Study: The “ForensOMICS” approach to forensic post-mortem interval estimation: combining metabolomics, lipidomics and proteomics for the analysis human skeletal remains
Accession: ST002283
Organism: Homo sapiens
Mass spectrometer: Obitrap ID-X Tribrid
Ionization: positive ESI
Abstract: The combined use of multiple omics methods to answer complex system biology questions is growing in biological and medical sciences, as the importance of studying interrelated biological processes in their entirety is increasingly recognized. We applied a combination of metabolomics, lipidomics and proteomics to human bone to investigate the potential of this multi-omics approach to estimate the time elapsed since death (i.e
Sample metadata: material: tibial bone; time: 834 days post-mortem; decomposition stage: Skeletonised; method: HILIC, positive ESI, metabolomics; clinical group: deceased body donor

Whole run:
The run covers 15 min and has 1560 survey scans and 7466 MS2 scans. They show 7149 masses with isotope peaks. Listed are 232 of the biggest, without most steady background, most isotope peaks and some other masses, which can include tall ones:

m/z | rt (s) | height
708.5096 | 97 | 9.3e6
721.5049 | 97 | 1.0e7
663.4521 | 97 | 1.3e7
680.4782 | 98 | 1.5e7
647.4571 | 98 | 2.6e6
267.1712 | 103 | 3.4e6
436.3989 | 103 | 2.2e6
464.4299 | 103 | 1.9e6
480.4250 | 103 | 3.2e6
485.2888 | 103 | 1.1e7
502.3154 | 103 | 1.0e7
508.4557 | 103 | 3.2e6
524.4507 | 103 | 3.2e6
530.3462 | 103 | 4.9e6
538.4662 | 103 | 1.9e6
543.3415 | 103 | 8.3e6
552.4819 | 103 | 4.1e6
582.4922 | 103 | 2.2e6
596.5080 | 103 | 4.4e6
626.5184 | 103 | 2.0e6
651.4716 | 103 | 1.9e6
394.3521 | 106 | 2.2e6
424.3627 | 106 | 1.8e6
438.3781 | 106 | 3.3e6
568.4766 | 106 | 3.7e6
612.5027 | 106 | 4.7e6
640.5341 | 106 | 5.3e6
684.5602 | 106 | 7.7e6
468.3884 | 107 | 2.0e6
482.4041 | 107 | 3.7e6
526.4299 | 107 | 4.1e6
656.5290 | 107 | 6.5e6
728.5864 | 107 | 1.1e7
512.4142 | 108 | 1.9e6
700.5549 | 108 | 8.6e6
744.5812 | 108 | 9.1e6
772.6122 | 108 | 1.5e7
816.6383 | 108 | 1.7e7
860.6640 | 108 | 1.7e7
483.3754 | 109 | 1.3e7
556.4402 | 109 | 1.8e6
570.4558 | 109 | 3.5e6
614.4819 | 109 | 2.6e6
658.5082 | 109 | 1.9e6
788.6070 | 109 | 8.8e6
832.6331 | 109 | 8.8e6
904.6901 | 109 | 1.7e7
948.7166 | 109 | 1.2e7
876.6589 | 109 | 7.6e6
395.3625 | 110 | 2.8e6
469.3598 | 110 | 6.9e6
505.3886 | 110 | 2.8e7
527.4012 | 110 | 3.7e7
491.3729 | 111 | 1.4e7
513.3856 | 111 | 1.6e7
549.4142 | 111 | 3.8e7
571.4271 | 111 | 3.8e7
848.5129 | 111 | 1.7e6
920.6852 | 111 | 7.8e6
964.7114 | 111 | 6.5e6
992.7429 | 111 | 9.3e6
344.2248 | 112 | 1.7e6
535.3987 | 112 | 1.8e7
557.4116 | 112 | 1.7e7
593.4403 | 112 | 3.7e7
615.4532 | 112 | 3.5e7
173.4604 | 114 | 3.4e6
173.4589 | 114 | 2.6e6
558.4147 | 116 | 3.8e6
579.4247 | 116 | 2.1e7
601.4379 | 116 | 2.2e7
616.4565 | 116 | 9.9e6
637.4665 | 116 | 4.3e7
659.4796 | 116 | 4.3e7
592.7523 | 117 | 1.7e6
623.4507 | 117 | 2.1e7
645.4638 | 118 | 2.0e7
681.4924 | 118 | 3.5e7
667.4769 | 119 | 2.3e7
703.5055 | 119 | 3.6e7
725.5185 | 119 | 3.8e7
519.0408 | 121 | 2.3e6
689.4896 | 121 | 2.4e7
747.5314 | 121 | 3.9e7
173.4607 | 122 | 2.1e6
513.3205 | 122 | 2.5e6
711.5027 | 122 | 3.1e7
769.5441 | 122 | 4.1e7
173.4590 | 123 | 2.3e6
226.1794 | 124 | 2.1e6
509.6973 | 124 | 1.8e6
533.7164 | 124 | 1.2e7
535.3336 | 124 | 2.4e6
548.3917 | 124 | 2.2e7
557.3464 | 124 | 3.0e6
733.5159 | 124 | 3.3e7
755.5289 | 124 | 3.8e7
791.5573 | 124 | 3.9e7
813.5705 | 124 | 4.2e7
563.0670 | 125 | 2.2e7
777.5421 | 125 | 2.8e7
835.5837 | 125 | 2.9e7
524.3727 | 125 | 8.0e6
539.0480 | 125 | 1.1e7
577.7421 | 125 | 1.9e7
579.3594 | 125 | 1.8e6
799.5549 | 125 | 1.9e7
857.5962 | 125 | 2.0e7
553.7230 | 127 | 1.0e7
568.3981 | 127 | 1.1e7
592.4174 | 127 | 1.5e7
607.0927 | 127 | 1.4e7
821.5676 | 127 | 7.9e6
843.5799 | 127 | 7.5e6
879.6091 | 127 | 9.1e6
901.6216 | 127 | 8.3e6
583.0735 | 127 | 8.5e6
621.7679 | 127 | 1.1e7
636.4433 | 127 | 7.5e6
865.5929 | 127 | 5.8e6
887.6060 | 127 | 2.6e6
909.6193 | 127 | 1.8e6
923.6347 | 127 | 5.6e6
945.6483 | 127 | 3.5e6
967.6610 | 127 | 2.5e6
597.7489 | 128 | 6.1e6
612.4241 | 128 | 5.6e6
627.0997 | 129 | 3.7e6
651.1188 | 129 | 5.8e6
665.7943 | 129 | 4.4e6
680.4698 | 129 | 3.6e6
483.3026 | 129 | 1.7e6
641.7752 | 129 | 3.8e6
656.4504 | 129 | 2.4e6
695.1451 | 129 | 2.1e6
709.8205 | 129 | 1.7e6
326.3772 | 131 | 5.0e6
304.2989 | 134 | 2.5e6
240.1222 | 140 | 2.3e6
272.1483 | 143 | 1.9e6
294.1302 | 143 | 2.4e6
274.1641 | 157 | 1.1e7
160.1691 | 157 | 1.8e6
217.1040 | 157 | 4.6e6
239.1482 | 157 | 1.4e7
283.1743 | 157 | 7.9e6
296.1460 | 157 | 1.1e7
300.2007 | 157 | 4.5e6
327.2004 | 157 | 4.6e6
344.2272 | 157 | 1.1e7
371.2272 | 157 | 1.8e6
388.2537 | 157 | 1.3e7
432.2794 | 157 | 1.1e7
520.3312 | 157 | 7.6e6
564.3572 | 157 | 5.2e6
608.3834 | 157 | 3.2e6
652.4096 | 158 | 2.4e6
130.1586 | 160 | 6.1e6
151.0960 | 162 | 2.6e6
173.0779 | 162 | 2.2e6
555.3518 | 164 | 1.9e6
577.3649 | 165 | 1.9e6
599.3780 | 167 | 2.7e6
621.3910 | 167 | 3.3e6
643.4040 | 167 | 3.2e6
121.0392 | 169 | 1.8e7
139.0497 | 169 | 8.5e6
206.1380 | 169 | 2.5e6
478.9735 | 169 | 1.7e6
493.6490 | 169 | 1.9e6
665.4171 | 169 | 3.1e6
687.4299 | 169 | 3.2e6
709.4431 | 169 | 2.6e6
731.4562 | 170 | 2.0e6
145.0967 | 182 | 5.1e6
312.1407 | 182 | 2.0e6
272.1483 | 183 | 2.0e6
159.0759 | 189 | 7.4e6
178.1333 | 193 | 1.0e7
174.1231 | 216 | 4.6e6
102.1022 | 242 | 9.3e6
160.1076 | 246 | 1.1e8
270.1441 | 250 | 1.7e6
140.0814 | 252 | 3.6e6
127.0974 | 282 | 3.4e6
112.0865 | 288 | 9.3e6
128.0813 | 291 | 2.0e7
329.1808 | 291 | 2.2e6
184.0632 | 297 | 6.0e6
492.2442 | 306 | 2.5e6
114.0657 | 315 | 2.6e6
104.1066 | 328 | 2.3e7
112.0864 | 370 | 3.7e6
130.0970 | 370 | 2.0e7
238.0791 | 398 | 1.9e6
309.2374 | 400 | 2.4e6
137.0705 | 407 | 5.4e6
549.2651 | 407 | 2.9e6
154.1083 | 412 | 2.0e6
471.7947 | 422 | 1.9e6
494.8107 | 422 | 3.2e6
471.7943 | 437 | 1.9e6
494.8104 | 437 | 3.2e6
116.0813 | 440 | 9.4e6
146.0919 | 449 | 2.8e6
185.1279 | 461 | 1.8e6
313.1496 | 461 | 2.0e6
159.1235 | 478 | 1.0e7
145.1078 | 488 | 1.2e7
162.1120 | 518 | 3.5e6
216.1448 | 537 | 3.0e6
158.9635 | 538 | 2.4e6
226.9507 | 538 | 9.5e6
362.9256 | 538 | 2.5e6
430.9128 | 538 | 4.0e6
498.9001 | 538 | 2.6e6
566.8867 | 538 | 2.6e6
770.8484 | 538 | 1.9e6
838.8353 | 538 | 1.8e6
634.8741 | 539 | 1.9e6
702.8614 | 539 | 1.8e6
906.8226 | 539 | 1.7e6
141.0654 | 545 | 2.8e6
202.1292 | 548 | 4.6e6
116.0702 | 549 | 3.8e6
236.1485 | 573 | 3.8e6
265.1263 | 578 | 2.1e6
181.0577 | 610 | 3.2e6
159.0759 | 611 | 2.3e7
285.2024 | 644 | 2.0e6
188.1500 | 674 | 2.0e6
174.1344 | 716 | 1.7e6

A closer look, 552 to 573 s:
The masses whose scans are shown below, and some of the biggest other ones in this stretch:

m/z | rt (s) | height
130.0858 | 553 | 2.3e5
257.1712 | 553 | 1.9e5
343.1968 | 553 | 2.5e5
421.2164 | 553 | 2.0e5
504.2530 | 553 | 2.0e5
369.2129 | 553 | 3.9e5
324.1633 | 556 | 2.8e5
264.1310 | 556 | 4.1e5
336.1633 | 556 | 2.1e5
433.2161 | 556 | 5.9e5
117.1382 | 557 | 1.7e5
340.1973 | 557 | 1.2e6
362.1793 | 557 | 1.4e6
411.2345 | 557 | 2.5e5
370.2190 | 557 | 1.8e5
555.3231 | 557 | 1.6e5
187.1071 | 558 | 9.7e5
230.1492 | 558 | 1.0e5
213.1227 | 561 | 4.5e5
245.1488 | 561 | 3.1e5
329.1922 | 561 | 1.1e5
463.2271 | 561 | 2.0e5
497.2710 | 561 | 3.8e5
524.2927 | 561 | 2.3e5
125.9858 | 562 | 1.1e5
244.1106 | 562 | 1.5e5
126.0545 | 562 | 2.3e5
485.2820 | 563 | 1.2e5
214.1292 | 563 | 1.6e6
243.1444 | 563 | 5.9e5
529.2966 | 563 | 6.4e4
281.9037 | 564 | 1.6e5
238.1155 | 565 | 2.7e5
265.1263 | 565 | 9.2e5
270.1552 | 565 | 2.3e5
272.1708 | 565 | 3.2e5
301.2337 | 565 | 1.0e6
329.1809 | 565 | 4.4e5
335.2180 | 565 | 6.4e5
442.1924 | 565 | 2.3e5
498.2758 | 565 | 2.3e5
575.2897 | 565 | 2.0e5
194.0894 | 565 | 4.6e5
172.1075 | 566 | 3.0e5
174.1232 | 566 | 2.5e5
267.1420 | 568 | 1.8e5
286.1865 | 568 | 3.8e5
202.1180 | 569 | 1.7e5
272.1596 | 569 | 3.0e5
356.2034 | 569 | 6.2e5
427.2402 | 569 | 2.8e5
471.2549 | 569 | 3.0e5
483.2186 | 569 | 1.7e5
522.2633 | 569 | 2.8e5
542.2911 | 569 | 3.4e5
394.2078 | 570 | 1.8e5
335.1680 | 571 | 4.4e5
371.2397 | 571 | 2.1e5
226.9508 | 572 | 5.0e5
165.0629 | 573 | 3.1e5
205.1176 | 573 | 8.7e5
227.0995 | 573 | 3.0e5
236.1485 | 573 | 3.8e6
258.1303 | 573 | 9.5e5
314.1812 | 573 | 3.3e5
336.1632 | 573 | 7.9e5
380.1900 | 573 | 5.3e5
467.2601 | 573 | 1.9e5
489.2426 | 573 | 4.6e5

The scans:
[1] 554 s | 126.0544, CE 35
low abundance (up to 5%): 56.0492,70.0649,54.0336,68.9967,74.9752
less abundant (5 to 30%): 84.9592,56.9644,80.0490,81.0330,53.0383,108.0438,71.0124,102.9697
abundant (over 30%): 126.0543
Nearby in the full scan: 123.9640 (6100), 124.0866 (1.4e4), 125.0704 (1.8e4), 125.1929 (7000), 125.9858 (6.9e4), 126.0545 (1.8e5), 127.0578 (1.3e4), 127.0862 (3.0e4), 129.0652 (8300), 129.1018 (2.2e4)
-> Composition C6H8NO2+; not identified further. Possibly formed in the source.
Peak formulas, by exact mass:
  m/z 126.0543 precursor
  m/z 108.0438 C6H6NO+ (H2O lost)
  m/z 81.0330 C5H5O+ (CH3NO lost)
  m/z 80.0490 C5H6N+ (CH2O2 lost)
  m/z 71.0124 C3H3O2+ (C3H5N lost)
  m/z 70.0649 C4H8N+ (C2O2 lost)
  m/z 68.9967 C3HO2+ (C3H7N lost)
  m/z 56.0492 C3H6N+ (C3H2O2 lost)
  m/z 54.0336 C3H4N+ (C3H4O2 lost)
  m/z 53.0383 C4H5+ (C2H3NO2 lost)

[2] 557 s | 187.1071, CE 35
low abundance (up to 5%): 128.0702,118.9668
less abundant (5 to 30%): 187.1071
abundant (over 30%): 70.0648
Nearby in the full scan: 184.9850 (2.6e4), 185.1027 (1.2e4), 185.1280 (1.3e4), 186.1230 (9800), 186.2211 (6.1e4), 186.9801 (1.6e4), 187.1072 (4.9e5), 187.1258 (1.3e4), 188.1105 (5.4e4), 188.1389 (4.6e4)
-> Ion C8H15N2O3+, likely [M+H]+ of C8H14N2O3; structure open. Class: Carboxylic acids and derivatives.
Peak formulas, by exact mass:
  m/z 187.1071 precursor
  m/z 70.0648 C4H8N+
Chance of each structure for C8H14N2O3 [M+H]+:
  H-pro-ala-oh, CC(NC(=O)C1CCCN1)C(=O)O: 0.38
  Alanyl-proline, CC(N)C(=O)N1CCCC1C(=O)O: 0.04
  something else: 0.58

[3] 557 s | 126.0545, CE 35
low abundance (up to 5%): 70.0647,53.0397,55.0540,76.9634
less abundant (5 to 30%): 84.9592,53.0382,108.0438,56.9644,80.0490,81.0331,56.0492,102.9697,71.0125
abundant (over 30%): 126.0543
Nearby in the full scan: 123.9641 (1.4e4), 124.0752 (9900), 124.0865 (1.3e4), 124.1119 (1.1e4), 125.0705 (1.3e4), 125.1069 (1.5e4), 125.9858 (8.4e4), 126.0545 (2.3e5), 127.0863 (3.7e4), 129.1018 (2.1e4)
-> Composition C6H8NO2+; not identified further. Possibly formed in the source.
Peak formulas, by exact mass:
  m/z 126.0543 precursor
  m/z 108.0438 C6H6NO+ (H2O lost)
  m/z 81.0331 C5H5O+ (CH3NO lost)
  m/z 80.0490 C5H6N+ (CH2O2 lost)
  m/z 71.0125 C3H3O2+ (C3H5N lost)
  m/z 70.0647 C4H8N+ (C2O2 lost)
  m/z 56.0492 C3H6N+ (C3H2O2 lost)
  m/z 55.0540 C4H7+ (C2HNO2 lost)
  m/z 53.0382 C4H5+ (C2H3NO2 lost)

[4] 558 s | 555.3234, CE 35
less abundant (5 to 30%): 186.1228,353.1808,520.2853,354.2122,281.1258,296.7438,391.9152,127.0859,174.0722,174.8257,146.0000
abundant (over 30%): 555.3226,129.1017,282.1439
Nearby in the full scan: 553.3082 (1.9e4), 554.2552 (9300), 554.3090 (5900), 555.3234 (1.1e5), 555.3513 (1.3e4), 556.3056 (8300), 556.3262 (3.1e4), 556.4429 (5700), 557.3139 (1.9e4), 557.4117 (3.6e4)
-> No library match. No formula scored well. Mass differences fit H2O + NH3 to 520.2853.

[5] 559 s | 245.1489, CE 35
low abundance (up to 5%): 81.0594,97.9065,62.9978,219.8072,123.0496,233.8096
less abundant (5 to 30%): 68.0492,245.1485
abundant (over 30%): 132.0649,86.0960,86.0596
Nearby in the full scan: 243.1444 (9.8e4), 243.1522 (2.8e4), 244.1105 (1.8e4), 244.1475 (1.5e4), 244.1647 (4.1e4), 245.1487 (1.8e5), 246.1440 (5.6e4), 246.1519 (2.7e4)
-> [M+H]+ of C11H20N2O4; a weak lead is CC(C)CC(N)C(=O)N1CC(O)CC1C(=O)O or something close to it. Class: Carboxylic acids and derivatives.
Peak formulas, by exact mass:
  m/z 245.1485 precursor
  m/z 132.0649 C5H10NO3+
  m/z 86.0960 C5H12N+
  m/z 86.0596 C4H8NO+
  m/z 68.0492 C4H6N+

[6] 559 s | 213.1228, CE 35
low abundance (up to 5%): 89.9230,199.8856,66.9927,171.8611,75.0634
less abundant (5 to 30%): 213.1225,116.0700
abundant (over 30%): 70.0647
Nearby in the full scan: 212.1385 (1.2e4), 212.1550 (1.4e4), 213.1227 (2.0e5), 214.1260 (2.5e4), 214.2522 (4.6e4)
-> Composition C10H17N2O3+; not identified further.
Peak formulas, by exact mass:
  m/z 213.1225 precursor
  m/z 116.0700 C5H10NO2+ (C5H7NO lost)
  m/z 70.0647 C4H8N+
Chance of each structure for C10H16N2O3 [M+H]+:
  Pro-Pro, O=C(O)C1CCCN1C(=O)C1CCCN1: 0.28
  something else: 0.72

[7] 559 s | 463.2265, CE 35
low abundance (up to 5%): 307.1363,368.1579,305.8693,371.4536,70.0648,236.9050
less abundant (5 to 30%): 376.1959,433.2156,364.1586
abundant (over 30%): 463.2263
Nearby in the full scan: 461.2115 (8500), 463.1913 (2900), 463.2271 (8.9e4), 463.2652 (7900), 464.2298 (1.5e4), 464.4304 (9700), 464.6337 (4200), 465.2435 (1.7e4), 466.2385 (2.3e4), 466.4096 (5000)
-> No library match. No formula scored well. Mass differences fit CH2O to 433.2156.

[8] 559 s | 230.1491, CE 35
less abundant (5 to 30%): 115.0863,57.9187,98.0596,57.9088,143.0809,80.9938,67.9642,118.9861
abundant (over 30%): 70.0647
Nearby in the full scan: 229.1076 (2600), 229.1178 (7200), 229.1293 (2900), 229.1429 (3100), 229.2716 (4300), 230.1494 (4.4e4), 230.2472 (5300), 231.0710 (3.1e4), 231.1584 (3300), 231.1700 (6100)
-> Ion formula probably C10H20N3O3+.
Peak formulas, by exact mass:
  m/z 143.0809 C6H11N2O2+ (C4H9NO lost)
  m/z 115.0863 C5H11N2O+
  m/z 98.0596 C5H8NO+
  m/z 70.0647 C4H8N+

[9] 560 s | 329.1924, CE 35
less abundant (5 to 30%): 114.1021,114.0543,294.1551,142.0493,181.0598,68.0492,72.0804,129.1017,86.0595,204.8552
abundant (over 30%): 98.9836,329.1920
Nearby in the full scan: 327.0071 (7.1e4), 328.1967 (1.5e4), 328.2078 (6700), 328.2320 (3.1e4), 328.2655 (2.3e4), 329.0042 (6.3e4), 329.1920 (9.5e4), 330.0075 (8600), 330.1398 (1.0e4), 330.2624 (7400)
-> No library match. No formula scored well. Mass differences fit H2O + NH3 to 294.1551.

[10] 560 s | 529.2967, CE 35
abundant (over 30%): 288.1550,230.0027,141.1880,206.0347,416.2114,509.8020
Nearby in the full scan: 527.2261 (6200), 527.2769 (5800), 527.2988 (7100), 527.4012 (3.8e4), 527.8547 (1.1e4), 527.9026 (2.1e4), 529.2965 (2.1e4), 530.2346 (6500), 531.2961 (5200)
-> Ion C23H41N6O8+, likely [M+H]+ of C23H40N6O8; structure open. A better scan would help confirm this.
Peak formulas, by exact mass:
  m/z 416.2114 C17H30N5O7+
  m/z 230.0027 C6H4N3O7+

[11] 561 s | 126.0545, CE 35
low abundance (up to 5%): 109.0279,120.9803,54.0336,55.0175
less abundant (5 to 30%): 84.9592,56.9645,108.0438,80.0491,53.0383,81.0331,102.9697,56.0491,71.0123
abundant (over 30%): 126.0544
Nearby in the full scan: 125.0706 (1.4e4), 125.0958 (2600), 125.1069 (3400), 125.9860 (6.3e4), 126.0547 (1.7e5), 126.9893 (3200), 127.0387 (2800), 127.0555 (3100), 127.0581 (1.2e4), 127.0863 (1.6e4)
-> Composition C6H8NO2+; not identified further. Possibly formed in the source.
Peak formulas, by exact mass:
  m/z 126.0544 precursor
  m/z 109.0279 C6H5O2+ (NH3 lost)
  m/z 108.0438 C6H6NO+ (H2O lost)
  m/z 81.0331 C5H5O+ (CH3NO lost)
  m/z 80.0491 C5H6N+ (CH2O2 lost)
  m/z 71.0123 C3H3O2+ (C3H5N lost)
  m/z 56.0491 C3H6N+ (C3H2O2 lost)
  m/z 55.0175 C3H3O+ (C3H5NO lost)
  m/z 54.0336 C3H4N+ (C3H4O2 lost)
  m/z 53.0383 C4H5+ (C2H3NO2 lost)

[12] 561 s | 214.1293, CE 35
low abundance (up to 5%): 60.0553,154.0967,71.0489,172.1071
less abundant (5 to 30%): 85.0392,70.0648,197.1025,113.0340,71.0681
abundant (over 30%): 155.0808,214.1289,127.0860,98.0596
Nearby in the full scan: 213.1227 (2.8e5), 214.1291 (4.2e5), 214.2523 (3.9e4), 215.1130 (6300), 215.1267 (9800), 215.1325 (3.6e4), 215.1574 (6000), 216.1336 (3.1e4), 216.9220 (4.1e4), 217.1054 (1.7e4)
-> Composition C8H16N5O2+; not identified further. Class: Carboxylic acids and derivatives.
Peak formulas, by exact mass:
  m/z 214.1289 precursor
  m/z 197.1025 C8H13N4O2+ (NH3 lost)
  m/z 155.0808 C7H11N2O2+ (CH5N3 lost)
  m/z 127.0860 C6H11N2O+ (C2H5N3O lost)
  m/z 113.0340 C4H5N2O2+
  m/z 98.0596 C5H8NO+
  m/z 85.0392 C3H5N2O+
  m/z 70.0648 C4H8N+

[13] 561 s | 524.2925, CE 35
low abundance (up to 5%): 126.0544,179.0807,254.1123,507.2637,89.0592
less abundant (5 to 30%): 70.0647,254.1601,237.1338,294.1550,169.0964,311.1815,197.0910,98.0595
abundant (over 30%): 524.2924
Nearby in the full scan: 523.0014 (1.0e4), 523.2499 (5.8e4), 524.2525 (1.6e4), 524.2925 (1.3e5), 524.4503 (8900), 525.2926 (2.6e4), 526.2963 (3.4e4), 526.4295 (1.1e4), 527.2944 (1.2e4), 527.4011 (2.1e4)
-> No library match. No formula scored well.

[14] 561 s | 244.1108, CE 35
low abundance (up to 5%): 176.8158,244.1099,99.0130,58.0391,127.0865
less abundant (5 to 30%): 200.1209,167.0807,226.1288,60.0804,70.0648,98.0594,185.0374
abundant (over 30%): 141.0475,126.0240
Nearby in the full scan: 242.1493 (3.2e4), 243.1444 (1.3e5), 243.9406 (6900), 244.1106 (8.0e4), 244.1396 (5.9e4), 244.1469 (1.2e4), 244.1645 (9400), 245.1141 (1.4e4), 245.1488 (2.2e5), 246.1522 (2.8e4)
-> [M+H]+ of C10H17N3O2S, probably S-methyl-ergothioneine, CSc1ncc(CC(C(=O)[O-])[N+](C)(C)C)[nH]1. Class: Carboxylic acids and derivatives. The spectrum may be mixed.
Peak formulas, by exact mass:
  m/z 244.1099 precursor
  m/z 200.1209 C9H18N3S+ (CO2 lost)
  m/z 185.0374 C7H9N2O2S+ (C3H9N lost)
  m/z 167.0807 C8H11N2O2+ (C2H7NS lost)
  m/z 141.0475 C6H9N2S+
  m/z 126.0240 C5H6N2S+•
  m/z 98.0594 C5H8NO+
  m/z 70.0648 C4H8N+
  m/z 60.0804 C3H10N+ protonated trimethylamine
Chance of each structure for C10H17N3O2S [M+H]+:
  S-methyl-ergothioneine, CSc1ncc(CC(C(=O)[O-])[N+](C)(C)C)[nH]1: 0.79
  something else: 0.21

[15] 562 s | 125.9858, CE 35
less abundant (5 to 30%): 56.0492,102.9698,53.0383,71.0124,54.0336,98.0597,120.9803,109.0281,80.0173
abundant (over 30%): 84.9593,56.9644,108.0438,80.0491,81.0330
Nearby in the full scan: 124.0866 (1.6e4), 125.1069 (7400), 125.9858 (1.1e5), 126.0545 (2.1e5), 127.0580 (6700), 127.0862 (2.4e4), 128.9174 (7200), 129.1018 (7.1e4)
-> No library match. No formula scored well. The spectrum may be mixed.

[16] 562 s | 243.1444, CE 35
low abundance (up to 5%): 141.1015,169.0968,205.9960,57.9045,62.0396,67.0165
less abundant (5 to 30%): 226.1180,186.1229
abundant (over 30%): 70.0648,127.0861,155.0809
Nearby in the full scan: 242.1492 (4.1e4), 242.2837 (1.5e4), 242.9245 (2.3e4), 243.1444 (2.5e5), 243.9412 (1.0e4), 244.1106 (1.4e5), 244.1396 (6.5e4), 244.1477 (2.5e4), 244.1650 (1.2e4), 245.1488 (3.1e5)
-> Ion C10H19N4O3+, likely [M+H]+ of C10H18N4O3; structure open.
Peak formulas, by exact mass:
  m/z 226.1180 C10H16N3O3+ (NH3 lost)
  m/z 186.1229 C8H16N3O2+ (C2H3NO lost)
  m/z 155.0809 C7H11N2O2+ (C3H8N2O lost)
  m/z 141.1015 C7H13N2O+
  m/z 127.0861 C6H11N2O+
  m/z 70.0648 C4H8N+
Chance of each structure for C10H18N4O3 [M+H]+:
  CC(NC(=O)C1CCCN1C(=O)CN)C(N)=O (in silico): 0.23
  something else: 0.77

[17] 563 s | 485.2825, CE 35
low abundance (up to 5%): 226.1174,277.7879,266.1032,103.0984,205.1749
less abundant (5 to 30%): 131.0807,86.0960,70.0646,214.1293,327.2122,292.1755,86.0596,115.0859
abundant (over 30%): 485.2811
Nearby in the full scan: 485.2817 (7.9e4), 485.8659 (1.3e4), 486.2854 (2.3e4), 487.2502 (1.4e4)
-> Elutes with scan 16, and together they fit one molecule, C10H18N4O3, as [M+H]+ there and [2M+H]+ here. From this scan alone: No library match. No formula scored well.

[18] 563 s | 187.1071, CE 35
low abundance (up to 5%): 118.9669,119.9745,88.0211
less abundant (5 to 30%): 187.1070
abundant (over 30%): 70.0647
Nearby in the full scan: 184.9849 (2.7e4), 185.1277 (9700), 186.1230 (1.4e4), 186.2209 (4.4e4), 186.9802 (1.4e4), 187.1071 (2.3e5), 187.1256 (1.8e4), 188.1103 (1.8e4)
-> Ion C8H15N2O3+, likely [M+H]+ of C8H14N2O3; structure open. Class: Carboxylic acids and derivatives.
Peak formulas, by exact mass:
  m/z 187.1070 precursor
  m/z 70.0647 C4H8N+
Chance of each structure for C8H14N2O3 [M+H]+:
  H-pro-ala-oh, CC(NC(=O)C1CCCN1)C(=O)O: 0.38
  Alanyl-proline, CC(N)C(=O)N1CCCC1C(=O)O: 0.04
  something else: 0.58

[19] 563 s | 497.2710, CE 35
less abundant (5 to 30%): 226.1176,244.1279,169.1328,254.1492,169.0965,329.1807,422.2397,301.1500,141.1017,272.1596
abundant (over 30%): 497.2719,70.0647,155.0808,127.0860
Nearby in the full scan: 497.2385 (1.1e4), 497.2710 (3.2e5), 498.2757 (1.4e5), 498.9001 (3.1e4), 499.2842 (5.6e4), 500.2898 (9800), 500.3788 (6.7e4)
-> Ion C22H37N6O7+, likely [M+H]+ of C22H36N6O7; structure open.
Peak formulas, by exact mass:
  m/z 497.2719 precursor
  m/z 329.1807 C14H25N4O5+
  m/z 301.1500 C12H21N4O5+
  m/z 272.1596 C12H22N3O4+
  m/z 254.1492 C12H20N3O3+
  m/z 244.1279 C10H18N3O4+
  m/z 226.1176 C10H16N3O3+
  m/z 169.1328 C9H17N2O+
  m/z 169.0965 C8H13N2O2+
  m/z 155.0808 C7H11N2O2+
  m/z 141.1017 C7H13N2O+
  m/z 127.0860 C6H11N2O+
  m/z 70.0647 C4H8N+

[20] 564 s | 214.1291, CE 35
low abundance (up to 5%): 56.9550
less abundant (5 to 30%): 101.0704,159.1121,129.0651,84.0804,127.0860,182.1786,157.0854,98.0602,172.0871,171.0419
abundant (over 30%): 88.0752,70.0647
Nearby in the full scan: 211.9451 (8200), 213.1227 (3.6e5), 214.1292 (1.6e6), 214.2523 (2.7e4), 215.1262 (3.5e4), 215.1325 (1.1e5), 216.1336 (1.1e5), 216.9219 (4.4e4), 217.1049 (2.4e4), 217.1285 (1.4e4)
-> Ion C8H16N5O2+, likely [M+H]+ of C8H15N5O2; structure open.
Peak formulas, by exact mass:
  m/z 159.1121 C7H15N2O2+ (CHN3 lost)
  m/z 129.0651 C5H9N2O2+ (C3H7N3 lost)
  m/z 127.0860 C6H11N2O+ (C2H5N3O lost)
  m/z 101.0704 C4H9N2O+
  m/z 98.0602 C5H8NO+
  m/z 88.0752 C4H10NO+
  m/z 84.0804 C5H10N+
  m/z 70.0647 C4H8N+

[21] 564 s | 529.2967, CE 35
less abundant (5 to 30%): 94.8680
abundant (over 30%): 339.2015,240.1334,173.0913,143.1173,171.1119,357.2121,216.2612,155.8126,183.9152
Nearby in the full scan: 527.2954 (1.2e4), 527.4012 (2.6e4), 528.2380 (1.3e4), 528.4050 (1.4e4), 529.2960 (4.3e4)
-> Ion C23H41N6O8+, likely [M+H]+ of C23H40N6O8; structure open. A better scan would help confirm this.
Peak formulas, by exact mass:
  m/z 357.2121 C16H29N4O5+
  m/z 339.2015 C16H27N4O4+
  m/z 240.1334 C11H18N3O3+
  m/z 173.0913 C7H13N2O3+
  m/z 171.1119 C8H15N2O2+
  m/z 143.1173 C7H15N2O+

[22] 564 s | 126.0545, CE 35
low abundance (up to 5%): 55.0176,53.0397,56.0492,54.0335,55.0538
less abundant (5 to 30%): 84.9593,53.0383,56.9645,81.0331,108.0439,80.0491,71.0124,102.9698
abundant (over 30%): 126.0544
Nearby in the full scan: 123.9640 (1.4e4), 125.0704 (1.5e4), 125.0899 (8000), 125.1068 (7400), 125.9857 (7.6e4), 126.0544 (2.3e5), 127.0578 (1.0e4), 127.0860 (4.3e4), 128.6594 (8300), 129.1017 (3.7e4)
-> Ion C6H8NO2+, likely [M+H]+ of C6H7NO2; structure open.
Peak formulas, by exact mass:
  m/z 126.0544 precursor
  m/z 108.0439 C6H6NO+ (H2O lost)
  m/z 81.0331 C5H5O+ (CH3NO lost)
  m/z 80.0491 C5H6N+ (CH2O2 lost)
  m/z 71.0124 C3H3O2+ (C3H5N lost)
  m/z 56.0492 C3H6N+ (C3H2O2 lost)
  m/z 55.0538 C4H7+ (C2HNO2 lost)
  m/z 55.0176 C3H3O+ (C3H5NO lost)
  m/z 54.0335 C3H4N+ (C3H4O2 lost)
  m/z 53.0383 C4H5+ (C2H3NO2 lost)
Chance of each structure for C6H7NO2 [M+H]+:
  7-methyl-4H-1,4-oxazepin-5-one, CC1=CC(=O)NC=CO1: 0.09
  2-methyl-4H-1,4-oxazepin-5-one, CC1=CNC(=O)C=CO1: 0.06
  Cc1occc(=O)c1N (in silico): 0.04
  2-methyl-1,4-oxazepin-6-ol, CC1=CN=CC(O)=CO1: 0.03
  Cc1c(N)occc1=O (in silico): 0.03
  something else: 0.75

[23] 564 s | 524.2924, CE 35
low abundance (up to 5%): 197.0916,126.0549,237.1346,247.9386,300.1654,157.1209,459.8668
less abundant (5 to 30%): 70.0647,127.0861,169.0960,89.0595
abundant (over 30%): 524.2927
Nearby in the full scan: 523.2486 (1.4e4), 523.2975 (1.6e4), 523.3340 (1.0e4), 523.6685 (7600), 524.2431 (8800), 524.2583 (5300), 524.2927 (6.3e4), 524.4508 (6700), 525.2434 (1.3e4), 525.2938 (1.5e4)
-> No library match. No formula scored well.

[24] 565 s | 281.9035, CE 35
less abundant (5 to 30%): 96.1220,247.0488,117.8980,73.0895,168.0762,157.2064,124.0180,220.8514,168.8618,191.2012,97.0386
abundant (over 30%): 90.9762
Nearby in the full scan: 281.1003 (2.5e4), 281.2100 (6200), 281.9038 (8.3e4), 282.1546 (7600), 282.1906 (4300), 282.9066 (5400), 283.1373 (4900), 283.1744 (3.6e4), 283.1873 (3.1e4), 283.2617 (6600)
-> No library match. No formula scored well.

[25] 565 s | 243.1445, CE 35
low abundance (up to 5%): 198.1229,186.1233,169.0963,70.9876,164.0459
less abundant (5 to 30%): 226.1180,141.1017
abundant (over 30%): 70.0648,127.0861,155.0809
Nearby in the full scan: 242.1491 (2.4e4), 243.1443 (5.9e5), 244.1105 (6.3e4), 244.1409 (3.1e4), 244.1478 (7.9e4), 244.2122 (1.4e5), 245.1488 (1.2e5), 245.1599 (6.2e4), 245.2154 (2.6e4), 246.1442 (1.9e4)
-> Ion C10H19N4O3+, likely [M+H]+ of C10H18N4O3; structure open.
Peak formulas, by exact mass:
  m/z 226.1180 C10H16N3O3+ (NH3 lost)
  m/z 198.1229 C9H16N3O2+ (CH3NO lost)
  m/z 155.0809 C7H11N2O2+ (C3H8N2O lost)
  m/z 141.1017 C7H13N2O+
  m/z 127.0861 C6H11N2O+
  m/z 70.0648 C4H8N+
Chance of each structure for C10H18N4O3 [M+H]+:
  CC(NC(=O)C1CCCN1C(=O)CN)C(N)=O (in silico): 0.23
  something else: 0.77

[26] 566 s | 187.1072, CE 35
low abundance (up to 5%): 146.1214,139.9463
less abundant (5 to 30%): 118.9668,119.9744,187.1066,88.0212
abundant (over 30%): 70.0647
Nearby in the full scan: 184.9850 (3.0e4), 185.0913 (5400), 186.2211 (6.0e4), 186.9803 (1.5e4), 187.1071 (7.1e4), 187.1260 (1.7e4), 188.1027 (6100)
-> Ion C8H15N2O3+, likely [M+H]+ of C8H14N2O3; structure open.
Peak formulas, by exact mass:
  m/z 187.1066 precursor
  m/z 70.0647 C4H8N+
Chance of each structure for C8H14N2O3 [M+H]+:
  H-pro-ala-oh, CC(NC(=O)C1CCCN1)C(=O)O: 0.38
  Alanyl-proline, CC(N)C(=O)N1CCCC1C(=O)O: 0.04
  something else: 0.58

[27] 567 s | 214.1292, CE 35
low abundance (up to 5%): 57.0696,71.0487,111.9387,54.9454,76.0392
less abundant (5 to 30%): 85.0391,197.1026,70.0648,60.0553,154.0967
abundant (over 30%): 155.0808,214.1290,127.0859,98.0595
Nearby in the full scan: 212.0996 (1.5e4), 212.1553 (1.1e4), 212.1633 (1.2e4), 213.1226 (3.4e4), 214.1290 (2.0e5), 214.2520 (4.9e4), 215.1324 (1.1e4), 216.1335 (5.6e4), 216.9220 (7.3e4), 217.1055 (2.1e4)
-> Composition C8H16N5O2+; not identified further. Class: Carboxylic acids and derivatives.
Peak formulas, by exact mass:
  m/z 214.1290 precursor
  m/z 197.1026 C8H13N4O2+ (NH3 lost)
  m/z 155.0808 C7H11N2O2+ (CH5N3 lost)
  m/z 154.0967 C7H12N3O+ (CH4N2O lost)
  m/z 127.0859 C6H11N2O+ (C2H5N3O lost)
  m/z 98.0595 C5H8NO+
  m/z 85.0391 C3H5N2O+
  m/z 76.0392 C2H6NO2+
  m/z 71.0487 C4H7O+
  m/z 70.0648 C4H8N+
  m/z 57.0696 C4H9+

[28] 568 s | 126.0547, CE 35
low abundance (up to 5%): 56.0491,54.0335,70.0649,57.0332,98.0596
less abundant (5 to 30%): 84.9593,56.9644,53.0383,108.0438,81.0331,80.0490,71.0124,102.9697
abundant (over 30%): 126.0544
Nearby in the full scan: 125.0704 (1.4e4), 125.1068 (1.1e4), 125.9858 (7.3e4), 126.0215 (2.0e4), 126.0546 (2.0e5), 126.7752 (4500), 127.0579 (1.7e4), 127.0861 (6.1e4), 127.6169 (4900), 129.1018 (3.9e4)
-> Ion C6H8NO2+, likely [M+H]+ of C6H7NO2; structure open.
Peak formulas, by exact mass:
  m/z 126.0544 precursor
  m/z 108.0438 C6H6NO+ (H2O lost)
  m/z 98.0596 C5H8NO+ (CO lost)
  m/z 81.0331 C5H5O+ (CH3NO lost)
  m/z 80.0490 C5H6N+ (CH2O2 lost)
  m/z 71.0124 C3H3O2+ (C3H5N lost)
  m/z 70.0649 C4H8N+ (C2O2 lost)
  m/z 57.0332 C3H5O+ (C3H3NO lost)
  m/z 56.0491 C3H6N+ (C3H2O2 lost)
  m/z 54.0335 C3H4N+ (C3H4O2 lost)
  m/z 53.0383 C4H5+ (C2H3NO2 lost)
Chance of each structure for C6H7NO2 [M+H]+:
  7-methyl-4H-1,4-oxazepin-5-one, CC1=CC(=O)NC=CO1: 0.09
  2-methyl-4H-1,4-oxazepin-5-one, CC1=CNC(=O)C=CO1: 0.06
  Cc1occc(=O)c1N (in silico): 0.04
  2-methyl-1,4-oxazepin-6-ol, CC1=CN=CC(O)=CO1: 0.03
  Cc1c(N)occc1=O (in silico): 0.03
  something else: 0.75

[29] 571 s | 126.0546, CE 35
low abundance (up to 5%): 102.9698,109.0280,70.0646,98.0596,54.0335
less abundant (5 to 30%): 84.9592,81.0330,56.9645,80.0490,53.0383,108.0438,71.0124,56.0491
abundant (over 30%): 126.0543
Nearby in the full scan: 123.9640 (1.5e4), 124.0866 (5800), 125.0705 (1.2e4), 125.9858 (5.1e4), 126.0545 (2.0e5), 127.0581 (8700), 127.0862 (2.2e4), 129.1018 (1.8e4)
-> Ion C6H8NO2+, likely [M+H]+ of C6H7NO2; structure open.
Peak formulas, by exact mass:
  m/z 126.0543 precursor
  m/z 109.0280 C6H5O2+ (NH3 lost)
  m/z 108.0438 C6H6NO+ (H2O lost)
  m/z 98.0596 C5H8NO+ (CO lost)
  m/z 81.0330 C5H5O+ (CH3NO lost)
  m/z 80.0490 C5H6N+ (CH2O2 lost)
  m/z 71.0124 C3H3O2+ (C3H5N lost)
  m/z 70.0646 C4H8N+ (C2O2 lost)
  m/z 56.0491 C3H6N+ (C3H2O2 lost)
  m/z 54.0335 C3H4N+ (C3H4O2 lost)
  m/z 53.0383 C4H5+ (C2H3NO2 lost)
Chance of each structure for C6H7NO2 [M+H]+:
  7-methyl-4H-1,4-oxazepin-5-one, CC1=CC(=O)NC=CO1: 0.09
  2-methyl-4H-1,4-oxazepin-5-one, CC1=CNC(=O)C=CO1: 0.06
  Cc1occc(=O)c1N (in silico): 0.04
  2-methyl-1,4-oxazepin-6-ol, CC1=CN=CC(O)=CO1: 0.03
  Cc1c(N)occc1=O (in silico): 0.03
  something else: 0.75

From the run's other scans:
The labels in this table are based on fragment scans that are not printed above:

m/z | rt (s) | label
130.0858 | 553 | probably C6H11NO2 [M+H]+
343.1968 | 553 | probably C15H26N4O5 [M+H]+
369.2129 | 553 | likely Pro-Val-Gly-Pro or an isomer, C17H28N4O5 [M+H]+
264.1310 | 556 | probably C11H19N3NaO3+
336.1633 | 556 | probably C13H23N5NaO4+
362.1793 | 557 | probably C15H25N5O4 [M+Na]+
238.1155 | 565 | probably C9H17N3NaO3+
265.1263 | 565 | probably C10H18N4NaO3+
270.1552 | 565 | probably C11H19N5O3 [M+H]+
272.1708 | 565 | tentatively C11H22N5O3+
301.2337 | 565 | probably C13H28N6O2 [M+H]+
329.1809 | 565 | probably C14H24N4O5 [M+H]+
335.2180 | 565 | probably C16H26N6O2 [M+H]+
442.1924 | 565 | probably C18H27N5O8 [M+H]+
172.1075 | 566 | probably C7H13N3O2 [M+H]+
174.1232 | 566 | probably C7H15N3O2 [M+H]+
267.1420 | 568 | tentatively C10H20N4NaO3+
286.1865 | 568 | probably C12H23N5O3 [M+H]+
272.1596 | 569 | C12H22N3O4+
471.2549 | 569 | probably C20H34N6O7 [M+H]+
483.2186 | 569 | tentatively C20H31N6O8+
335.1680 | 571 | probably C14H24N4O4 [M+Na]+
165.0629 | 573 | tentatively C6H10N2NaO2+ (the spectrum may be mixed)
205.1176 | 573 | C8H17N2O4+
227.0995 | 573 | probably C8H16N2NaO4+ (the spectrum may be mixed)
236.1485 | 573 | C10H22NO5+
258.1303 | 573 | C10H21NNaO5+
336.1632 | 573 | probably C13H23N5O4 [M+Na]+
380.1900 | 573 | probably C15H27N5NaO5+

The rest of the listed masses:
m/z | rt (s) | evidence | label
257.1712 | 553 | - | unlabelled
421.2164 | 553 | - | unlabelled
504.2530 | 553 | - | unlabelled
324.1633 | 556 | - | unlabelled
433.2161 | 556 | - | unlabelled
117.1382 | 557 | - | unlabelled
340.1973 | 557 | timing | probably [M+H]+ of the molecule that gives 362.1793 (C15H25N5O4)
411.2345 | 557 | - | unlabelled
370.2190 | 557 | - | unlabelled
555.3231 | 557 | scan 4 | unlabelled
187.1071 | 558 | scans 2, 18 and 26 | probably C8H14N2O3 [M+H]+
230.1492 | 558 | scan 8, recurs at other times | tentatively C10H20N3O3+ (perhaps background, or a peak's tail)
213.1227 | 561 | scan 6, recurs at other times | C10H17N2O3+ (perhaps background, or a peak's tail)
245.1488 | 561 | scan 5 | tentatively CC(C)CC(N)C(=O)N1CC(O)CC1C(=O)O or an isomer, C11H20N2O4 [M+H]+
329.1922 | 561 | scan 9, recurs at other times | unlabelled (perhaps background, or a peak's tail)
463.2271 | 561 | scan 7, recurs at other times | unlabelled (perhaps background, or a peak's tail)
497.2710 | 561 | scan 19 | probably C22H36N6O7 [M+H]+
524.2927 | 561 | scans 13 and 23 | unlabelled
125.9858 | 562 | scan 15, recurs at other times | unlabelled (perhaps background, or a peak's tail)
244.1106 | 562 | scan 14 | likely S-methyl-ergothioneine, C10H17N3O2S [M+H]+ (the spectrum may be mixed)
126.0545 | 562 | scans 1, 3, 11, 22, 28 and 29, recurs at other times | probably C6H7NO2 [M+H]+ (perhaps background, or a peak's tail)
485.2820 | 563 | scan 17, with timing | probably [2M+H]+ of the molecule that gives 243.1444 (C10H18N4O3)
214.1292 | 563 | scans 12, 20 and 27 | probably C8H15N5O2 [M+H]+
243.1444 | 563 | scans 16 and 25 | probably C10H18N4O3 [M+H]+
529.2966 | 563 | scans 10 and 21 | probably C23H40N6O8 [M+H]+
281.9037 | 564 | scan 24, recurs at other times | unlabelled (perhaps background, or a peak's tail)
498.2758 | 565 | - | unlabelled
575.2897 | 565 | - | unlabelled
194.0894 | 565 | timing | probably [M+Na]+ of the molecule that gives 172.1075 (C7H13N3O2)
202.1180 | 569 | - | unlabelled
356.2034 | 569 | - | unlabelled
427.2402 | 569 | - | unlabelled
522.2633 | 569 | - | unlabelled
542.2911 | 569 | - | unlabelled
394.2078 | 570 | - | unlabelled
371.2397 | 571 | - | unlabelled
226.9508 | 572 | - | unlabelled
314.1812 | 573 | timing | probably [M+H]+ of the molecule that gives 336.1632 (C13H23N5O4)
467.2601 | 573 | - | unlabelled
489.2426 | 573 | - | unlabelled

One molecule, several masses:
- At 557 s, 2 masses probably come from one molecule, C15H25N5O4: 362.1793 [M+Na]+ and 340.1973 [M+H]+.
- At 563 s, 2 masses probably come from one molecule, C10H18N4O3: 243.1444 [M+H]+ and 485.2820 [2M+H]+.
- At 566 s, 2 masses probably come from one molecule, C7H13N3O2: 172.1075 [M+H]+ and 194.0894 [M+Na]+.
- At 573 s, 2 masses probably come from one molecule, C13H23N5O4: 336.1632 [M+Na]+ and 314.1812 [M+H]+.